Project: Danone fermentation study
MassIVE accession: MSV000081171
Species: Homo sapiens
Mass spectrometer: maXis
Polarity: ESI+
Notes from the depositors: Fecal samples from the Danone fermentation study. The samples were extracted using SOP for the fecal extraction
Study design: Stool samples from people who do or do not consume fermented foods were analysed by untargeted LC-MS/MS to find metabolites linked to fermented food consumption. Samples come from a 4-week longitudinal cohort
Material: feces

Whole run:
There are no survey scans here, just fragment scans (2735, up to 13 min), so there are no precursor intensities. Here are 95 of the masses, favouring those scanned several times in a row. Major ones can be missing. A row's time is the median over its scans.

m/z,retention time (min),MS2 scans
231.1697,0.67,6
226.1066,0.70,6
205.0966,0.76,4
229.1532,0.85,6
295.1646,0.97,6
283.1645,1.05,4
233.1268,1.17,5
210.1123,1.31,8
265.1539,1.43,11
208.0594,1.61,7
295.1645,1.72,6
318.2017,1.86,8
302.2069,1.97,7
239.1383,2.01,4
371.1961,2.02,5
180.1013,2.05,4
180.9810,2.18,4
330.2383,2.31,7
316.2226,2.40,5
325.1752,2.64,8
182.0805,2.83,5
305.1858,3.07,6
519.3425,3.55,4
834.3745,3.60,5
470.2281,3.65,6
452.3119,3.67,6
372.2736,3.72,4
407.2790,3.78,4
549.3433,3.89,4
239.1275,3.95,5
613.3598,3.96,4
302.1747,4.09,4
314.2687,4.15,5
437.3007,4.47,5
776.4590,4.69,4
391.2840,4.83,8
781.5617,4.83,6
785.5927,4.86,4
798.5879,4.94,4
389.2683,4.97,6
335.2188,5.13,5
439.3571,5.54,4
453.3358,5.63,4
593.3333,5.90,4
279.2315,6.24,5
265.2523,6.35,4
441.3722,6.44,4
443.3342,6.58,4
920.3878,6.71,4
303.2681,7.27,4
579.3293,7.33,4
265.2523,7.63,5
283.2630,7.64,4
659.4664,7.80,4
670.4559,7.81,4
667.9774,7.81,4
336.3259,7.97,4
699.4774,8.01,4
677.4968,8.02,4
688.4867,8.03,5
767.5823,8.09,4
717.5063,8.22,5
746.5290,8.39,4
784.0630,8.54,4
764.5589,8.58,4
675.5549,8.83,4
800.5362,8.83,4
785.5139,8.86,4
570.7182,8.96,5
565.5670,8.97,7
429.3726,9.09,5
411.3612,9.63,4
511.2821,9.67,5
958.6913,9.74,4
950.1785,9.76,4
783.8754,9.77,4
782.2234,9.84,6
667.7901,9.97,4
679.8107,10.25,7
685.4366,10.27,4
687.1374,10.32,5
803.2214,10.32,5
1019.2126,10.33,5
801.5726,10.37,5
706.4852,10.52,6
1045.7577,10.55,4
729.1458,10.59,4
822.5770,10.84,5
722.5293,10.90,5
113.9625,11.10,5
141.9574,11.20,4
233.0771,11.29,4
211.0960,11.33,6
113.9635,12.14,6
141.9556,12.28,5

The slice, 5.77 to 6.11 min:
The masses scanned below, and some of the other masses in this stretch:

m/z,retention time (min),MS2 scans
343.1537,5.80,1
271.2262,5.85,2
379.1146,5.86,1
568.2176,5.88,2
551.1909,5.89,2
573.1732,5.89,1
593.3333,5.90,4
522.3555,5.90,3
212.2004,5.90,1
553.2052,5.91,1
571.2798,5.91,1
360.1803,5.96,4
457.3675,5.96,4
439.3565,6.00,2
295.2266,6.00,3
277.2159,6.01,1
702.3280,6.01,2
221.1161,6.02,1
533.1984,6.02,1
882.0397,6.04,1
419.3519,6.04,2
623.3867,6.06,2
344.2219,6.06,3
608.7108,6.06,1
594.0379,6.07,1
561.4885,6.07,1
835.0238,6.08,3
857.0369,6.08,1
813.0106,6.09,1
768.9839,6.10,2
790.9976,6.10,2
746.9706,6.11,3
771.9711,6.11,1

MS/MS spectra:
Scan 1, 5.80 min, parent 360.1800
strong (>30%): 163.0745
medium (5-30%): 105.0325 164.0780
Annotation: [M+NH4]+ of C20H22O5; best candidate, uncertain: Di(propylene glycol) dibenzoate, CC(COCC(C)OC(=O)c1ccccc1)OC(=O)c1ccccc1. (p = 0.51).
Annotated peaks:
  163.0745 = C10H11O2+
  105.0325 = C7H5O+
Possible structures for C20H22O5 [M+NH4]+ (probability):
  0.51 Di(propylene glycol) dibenzoate, CC(COCC(C)OC(=O)c1ccccc1)OC(=O)c1ccccc1
  0.14 2-(2-benzoyloxypropoxy)propyl benzoate, CC(COC(=O)c1ccccc1)OCC(C)OC(=O)c1ccccc1
  0.06 2-(1-benzoyloxypropan-2-yloxy)propyl benzoate, CC(COC(=O)c1ccccc1)OC(C)COC(=O)c1ccccc1
  0.04 3-(3-benzoyloxypropoxy)propyl benzoate, O=C(OCCCOCCCOC(=O)c1ccccc1)c1ccccc1
  0.25 none of these

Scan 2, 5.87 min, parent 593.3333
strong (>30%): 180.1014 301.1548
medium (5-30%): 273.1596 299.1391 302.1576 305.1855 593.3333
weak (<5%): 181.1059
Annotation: Composition C33H45N4O6+; not identified further. (p = 1.00).
Annotated peaks:
  593.3333 = precursor
  305.1855 = C17H25N2O3+
  301.1548 = C20H19N3+•
  180.1014 = C10H14NO2+

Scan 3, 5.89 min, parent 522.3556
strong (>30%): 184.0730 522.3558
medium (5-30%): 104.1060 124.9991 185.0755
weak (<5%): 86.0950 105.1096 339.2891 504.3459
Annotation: lysophosphatidylcholine; LPC 18:1; C26H52NO7P; [M+H]+.
Annotated peaks:
  522.3558 = precursor
  184.0730 = C5H15NO4P+
  124.9991 = C2H6O4P+
  104.1060 = C5H14NO+

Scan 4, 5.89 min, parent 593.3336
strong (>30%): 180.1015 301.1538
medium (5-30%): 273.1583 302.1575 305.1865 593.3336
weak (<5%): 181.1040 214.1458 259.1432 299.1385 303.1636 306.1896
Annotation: Composition C33H45N4O6+; not identified further. (p = 1.00).
Annotated peaks:
  593.3336 = precursor
  305.1865 = C20H23N3+•
  301.1538 = C17H21N2O3+
  299.1385 = C17H19N2O3+
  273.1583 = C16H21N2O2+
  180.1015 = C10H14NO2+

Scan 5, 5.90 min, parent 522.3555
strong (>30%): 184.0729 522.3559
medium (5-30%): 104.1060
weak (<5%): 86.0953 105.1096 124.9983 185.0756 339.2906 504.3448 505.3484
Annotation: lysophosphatidylcholine; LPC 18:1; C26H52NO7P; [M+H]+. Double-bond position and branching are not determined.
Annotated peaks:
  522.3559 = precursor
  184.0729 = C5H15NO4P+
  124.9983 = C2H6O4P+
  104.1060 = C5H14NO+

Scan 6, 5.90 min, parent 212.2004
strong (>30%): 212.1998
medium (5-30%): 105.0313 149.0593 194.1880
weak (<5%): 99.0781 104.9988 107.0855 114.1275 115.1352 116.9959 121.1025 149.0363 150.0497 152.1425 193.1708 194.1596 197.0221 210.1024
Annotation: Ion formula probably C13H26NO+. This scan alone may not settle the call.

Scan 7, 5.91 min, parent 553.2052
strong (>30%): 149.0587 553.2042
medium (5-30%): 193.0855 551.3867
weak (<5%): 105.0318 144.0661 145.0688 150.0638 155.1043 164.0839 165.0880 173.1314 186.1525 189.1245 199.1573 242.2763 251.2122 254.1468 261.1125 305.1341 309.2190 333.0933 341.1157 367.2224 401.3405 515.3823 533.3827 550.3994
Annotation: Ion formula probably C28H34NaO10+. This scan alone may not settle the call. (p = 0.81).
Annotated peaks:
  553.2042 = precursor
  333.0933 = C15H18NaO7+
  193.0855 = C11H13O3+
  149.0587 = C9H9O2+
Possible structures for C28H34O10 [M+Na]+ (probability):
  0.15 O=C(CCCCC(=O)OCCOCCC(=O)Oc1ccccc1)OCCOCCOC(=O)c1ccccc1
  0.12 bis[2-(2-benzoyloxyethoxy)ethyl] hexanedioate, O=C(CCCCC(=O)OCCOCCOC(=O)c1ccccc1)OCCOCCOC(=O)c1ccccc1
  0.73 none of these

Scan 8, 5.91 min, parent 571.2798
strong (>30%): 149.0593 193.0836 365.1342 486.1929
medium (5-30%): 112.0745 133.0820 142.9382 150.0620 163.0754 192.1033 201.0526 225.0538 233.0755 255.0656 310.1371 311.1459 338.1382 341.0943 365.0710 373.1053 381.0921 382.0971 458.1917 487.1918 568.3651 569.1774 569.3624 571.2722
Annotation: Composition C34H39N2O6+; not identified further. This scan alone may not settle the call.

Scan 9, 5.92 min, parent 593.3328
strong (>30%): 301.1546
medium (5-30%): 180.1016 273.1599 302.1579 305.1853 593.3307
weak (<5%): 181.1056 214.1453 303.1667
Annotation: Composition C33H45N4O6+; not identified further. (p = 1.00).
Annotated peaks:
  593.3307 = precursor
  305.1853 = C17H25N2O3+
  301.1546 = C20H19N3+•
  180.1016 = C10H14NO2+

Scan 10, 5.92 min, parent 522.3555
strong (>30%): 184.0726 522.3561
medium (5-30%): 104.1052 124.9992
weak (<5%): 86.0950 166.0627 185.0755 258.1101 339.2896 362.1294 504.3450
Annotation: LPC 18:1, C26H52NO7P, [M+H]+; lysophosphatidylcholine by its class-specific fragments.
Annotated peaks:
  522.3561 = precursor
  184.0726 = C5H15NO4P+
  124.9992 = C2H6O4P+

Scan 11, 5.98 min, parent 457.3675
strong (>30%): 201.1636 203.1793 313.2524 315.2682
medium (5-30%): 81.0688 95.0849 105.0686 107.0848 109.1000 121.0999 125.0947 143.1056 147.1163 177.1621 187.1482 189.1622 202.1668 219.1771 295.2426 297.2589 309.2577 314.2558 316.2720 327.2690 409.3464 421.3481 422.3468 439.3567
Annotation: Ion C30H49O3+, likely [M+H]+ of C30H48O3; structure open.

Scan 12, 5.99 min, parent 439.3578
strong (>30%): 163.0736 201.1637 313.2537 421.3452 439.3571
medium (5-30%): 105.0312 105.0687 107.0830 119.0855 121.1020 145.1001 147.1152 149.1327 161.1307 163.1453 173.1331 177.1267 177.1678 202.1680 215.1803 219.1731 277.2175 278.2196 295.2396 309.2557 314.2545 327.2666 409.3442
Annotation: Appears at about the same time as scan 11, and together they fit one molecule, C30H48O3, as [M+H]+ there and [M+H-H2O]+ here. That would make the ion C30H47O2+.
Annotated peaks:
  439.3571 = precursor
  421.3452 = C30H45O+
  409.3442 = C29H45O+
  327.2666 = C23H35O+
  309.2557 = C23H33+
  295.2396 = C22H31+
  219.1731 = C15H23O+
  201.1637 = C15H21+
  177.1267 = C12H17O+
  163.0736 = C10H11O2+
  161.1307 = C12H17+
  147.1152 = C11H15+
  145.1001 = C11H13+
  119.0855 = C9H11+
  105.0687 = C8H9+
Possible structures for C30H48O3 [M+H-H2O]+ (probability):
  0.14 Trametenolic acid, CC(C)=CCCC(C(=O)O)C1CCC2(C)C3=C(CCC12C)C1(C)CCC(O)C(C)(C)C1CC3
  0.86 none of these

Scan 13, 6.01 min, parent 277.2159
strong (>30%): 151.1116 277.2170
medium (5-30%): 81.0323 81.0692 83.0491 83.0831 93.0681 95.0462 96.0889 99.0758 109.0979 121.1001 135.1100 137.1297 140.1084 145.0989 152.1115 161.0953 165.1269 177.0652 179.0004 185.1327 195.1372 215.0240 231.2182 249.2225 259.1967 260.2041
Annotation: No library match. No formula scored well. Fragments with one fitting formula: 165.1269 C11H17O+, 121.1001 C9H13+, 83.0491 C5H7O+, 81.0692 C6H9+.

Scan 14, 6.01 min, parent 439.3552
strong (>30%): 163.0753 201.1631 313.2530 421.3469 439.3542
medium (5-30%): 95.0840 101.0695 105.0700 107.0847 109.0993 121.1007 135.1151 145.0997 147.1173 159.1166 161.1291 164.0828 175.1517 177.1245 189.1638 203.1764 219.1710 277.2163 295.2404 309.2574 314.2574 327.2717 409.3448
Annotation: Appears at about the same time as scan 11, and the two masses fit one molecule, C30H48O3, as [M+H]+ there and [M+H-H2O]+ here. So this ion is probably C30H47O2+.
Annotated peaks:
  439.3542 = precursor
  409.3448 = C29H45O+
  295.2404 = C22H31+
  201.1631 = C15H21+
  164.0828 = C10H12O2+•
  163.0753 = C10H11O2+
  159.1166 = C12H15+
  145.0997 = C11H13+
  135.1151 = C10H15+
  121.1007 = C9H13+
  107.0847 = C8H11+
  105.0700 = C8H9+
Possible structures for C30H48O3 [M+H-H2O]+ (probability):
  0.14 Trametenolic acid, CC(C)=CCCC(C(=O)O)C1CCC2(C)C3=C(CCC12C)C1(C)CCC(O)C(C)(C)C1CC3
  0.86 none of these

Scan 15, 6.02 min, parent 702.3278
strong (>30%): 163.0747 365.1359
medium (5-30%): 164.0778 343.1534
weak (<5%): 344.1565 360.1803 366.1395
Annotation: This mass peaks at the same time as that of scan 1, and together they fit one molecule, C20H22O5, as [M+NH4]+ there and [2M+NH4]+ here. Tentatively Di(propylene glycol) dibenzoate, CC(COCC(C)OC(=O)c1ccccc1)OC(=O)c1ccccc1 or a related isomer (C20H22O5, [2M+NH4]+). Another ion of the same compound would help confirm this. (p = 0.56).
Annotated peaks:
  365.1359 = C22H21O5+
  343.1534 = C20H23O5+
  163.0747 = C10H11O2+

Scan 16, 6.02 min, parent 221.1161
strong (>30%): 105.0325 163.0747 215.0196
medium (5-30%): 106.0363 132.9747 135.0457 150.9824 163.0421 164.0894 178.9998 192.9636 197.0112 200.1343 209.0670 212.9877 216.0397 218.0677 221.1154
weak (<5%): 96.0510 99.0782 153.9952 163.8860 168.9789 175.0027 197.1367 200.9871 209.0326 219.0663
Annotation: Ion C13H17O3+, likely [M+H]+ of C13H16O3; structure open. (p = 0.83).
Annotated peaks:
  221.1154 = precursor
  163.0747 = C10H11O2+
  105.0325 = C7H5O+

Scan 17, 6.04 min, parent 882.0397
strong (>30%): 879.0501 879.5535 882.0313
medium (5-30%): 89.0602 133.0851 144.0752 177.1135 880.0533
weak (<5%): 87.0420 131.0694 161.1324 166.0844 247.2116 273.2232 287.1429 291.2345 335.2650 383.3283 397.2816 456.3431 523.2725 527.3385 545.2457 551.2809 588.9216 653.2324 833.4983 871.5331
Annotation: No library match. No formula scored well. Fragments with one fitting formula: 133.0851 C6H13O3+, 131.0694 C6H11O3+. Often a marker: 133.0851 (polyethylene glycol unit); isomers are possible.

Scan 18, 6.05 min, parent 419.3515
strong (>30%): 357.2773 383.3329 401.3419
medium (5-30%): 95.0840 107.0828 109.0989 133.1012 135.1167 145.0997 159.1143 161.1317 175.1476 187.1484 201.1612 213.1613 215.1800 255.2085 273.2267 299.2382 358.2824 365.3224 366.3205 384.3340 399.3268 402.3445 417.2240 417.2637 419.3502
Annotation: Composition C27H47O3+; not identified further.

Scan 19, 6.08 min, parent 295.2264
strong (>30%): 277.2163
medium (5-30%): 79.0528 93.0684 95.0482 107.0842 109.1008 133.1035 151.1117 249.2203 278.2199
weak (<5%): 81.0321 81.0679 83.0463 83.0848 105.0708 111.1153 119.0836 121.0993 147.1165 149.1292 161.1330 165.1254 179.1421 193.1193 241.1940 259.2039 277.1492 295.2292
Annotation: Composition C18H31O3+; not identified further. This scan alone may not settle the call.

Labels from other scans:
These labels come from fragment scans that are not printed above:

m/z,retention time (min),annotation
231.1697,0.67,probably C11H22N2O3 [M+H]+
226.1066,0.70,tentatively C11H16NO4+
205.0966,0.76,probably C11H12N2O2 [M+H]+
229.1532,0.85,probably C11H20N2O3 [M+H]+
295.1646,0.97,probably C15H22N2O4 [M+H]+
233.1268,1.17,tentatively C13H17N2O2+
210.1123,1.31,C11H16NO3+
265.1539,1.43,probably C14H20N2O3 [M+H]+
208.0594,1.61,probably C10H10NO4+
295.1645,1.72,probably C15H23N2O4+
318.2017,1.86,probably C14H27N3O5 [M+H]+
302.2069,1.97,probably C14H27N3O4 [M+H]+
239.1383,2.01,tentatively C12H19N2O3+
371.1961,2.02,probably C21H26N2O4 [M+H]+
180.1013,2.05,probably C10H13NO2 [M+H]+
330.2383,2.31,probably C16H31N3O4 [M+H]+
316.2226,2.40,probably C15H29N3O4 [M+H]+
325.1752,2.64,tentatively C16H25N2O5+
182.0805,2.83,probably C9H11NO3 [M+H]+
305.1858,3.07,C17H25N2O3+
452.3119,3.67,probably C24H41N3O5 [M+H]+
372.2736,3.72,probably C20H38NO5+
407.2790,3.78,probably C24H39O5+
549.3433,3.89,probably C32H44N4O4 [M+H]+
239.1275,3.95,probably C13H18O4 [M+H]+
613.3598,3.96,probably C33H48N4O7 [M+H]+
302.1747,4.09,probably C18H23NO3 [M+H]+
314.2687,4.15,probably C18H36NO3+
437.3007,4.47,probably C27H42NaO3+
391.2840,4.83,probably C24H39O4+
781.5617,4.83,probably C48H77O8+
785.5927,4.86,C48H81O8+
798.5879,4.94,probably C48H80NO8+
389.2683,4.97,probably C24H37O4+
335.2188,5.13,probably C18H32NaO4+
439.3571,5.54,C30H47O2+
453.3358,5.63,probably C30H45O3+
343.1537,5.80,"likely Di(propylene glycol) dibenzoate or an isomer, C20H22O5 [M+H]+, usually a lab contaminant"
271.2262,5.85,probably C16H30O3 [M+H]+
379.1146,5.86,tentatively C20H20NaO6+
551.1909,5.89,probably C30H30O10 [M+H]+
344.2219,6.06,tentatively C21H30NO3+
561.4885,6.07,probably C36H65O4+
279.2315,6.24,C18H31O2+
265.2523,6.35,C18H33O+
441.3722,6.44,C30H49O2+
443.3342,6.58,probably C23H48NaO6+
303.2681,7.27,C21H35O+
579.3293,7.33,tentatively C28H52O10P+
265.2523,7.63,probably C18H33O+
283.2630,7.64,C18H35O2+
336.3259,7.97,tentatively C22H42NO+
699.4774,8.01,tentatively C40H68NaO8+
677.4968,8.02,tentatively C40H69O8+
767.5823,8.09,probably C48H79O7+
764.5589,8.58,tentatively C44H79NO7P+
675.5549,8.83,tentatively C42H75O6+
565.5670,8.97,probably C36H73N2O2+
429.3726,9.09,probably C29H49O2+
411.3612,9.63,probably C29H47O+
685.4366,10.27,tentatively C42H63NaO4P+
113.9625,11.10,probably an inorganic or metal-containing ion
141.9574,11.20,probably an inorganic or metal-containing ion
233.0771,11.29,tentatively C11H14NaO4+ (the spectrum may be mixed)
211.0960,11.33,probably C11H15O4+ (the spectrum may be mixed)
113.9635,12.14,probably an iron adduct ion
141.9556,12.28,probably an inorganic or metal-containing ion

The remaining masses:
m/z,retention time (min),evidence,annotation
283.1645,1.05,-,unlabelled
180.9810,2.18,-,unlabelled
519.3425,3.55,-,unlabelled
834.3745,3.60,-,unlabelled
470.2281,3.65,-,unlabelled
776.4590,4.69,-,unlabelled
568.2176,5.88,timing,probably [M+NH4]+ of the molecule that gives 551.1909 (C30H30O10)
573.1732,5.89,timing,probably [M+Na]+ of the molecule that gives 551.1909 (C30H30O10)
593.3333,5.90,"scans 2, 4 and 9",C33H45N4O6+
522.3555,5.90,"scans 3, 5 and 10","LPC 18:1, C26H52NO7P [M+H]+"
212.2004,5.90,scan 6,tentatively C13H26NO+
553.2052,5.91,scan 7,tentatively C28H34NaO10+
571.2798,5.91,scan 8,probably C34H39N2O6+
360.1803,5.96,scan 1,"tentatively Di(propylene glycol) dibenzoate, C20H22O5 [M+NH4]+, usually a lab contaminant"
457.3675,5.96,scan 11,probably C30H48O3 [M+H]+
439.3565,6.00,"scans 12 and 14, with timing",probably [M+H-H2O]+ of the molecule that gives 457.3675 (C30H48O3)
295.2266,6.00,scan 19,probably C18H31O3+
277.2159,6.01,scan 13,unlabelled
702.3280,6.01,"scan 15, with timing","probably [2M+NH4]+ of the molecule that gives 360.1803 (tentatively Di(propylene glycol) dibenzoate), usually a lab contaminant"
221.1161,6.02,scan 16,probably C13H16O3 [M+H]+
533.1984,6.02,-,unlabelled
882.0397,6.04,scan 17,unlabelled
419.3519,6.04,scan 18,probably C27H47O3+
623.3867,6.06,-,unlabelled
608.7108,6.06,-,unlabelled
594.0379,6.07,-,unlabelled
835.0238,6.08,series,"probably an ethoxylated polymer, one of a series 44.026 Da apart in neutral mass"
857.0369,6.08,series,"probably an ethoxylated polymer, one of a series 44.026 Da apart in neutral mass"
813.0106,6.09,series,"probably an ethoxylated polymer, one of a series 44.026 Da apart in neutral mass"
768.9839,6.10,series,"probably an ethoxylated polymer, one of a series 44.026 Da apart in neutral mass"
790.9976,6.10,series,"probably an ethoxylated polymer, one of a series 44.026 Da apart in neutral mass"
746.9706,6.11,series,"probably an ethoxylated polymer, one of a series 44.026 Da apart in neutral mass"
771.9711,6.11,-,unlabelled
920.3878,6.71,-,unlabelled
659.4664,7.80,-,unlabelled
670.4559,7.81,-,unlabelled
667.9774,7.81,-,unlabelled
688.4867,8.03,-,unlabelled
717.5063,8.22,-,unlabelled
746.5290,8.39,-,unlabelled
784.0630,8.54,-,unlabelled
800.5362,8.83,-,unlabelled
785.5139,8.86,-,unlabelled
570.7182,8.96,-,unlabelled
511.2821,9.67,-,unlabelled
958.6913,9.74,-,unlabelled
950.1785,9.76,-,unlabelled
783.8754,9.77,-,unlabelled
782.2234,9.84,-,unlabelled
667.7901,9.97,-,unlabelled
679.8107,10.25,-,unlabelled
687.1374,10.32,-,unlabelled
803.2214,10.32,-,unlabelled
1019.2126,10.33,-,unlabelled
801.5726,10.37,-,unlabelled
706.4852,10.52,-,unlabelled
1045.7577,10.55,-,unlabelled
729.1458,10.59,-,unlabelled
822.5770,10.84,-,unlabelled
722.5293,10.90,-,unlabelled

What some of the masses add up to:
- At 5.89 min, 3 masses probably come from one molecule, C30H30O10: 551.1909 [M+H]+, 573.1732 [M+Na]+ and 568.2176 [M+NH4]+.
- At 5.96 min, 2 masses probably come from one molecule, tentatively Di(propylene glycol) dibenzoate (C20H22O5), usually a lab contaminant: 360.1803 [M+NH4]+ and 702.3280 [2M+NH4]+.
- At 5.96 min, 2 masses probably come from one molecule, C30H48O3: 457.3675 [M+H]+ and 439.3565 [M+H-H2O]+.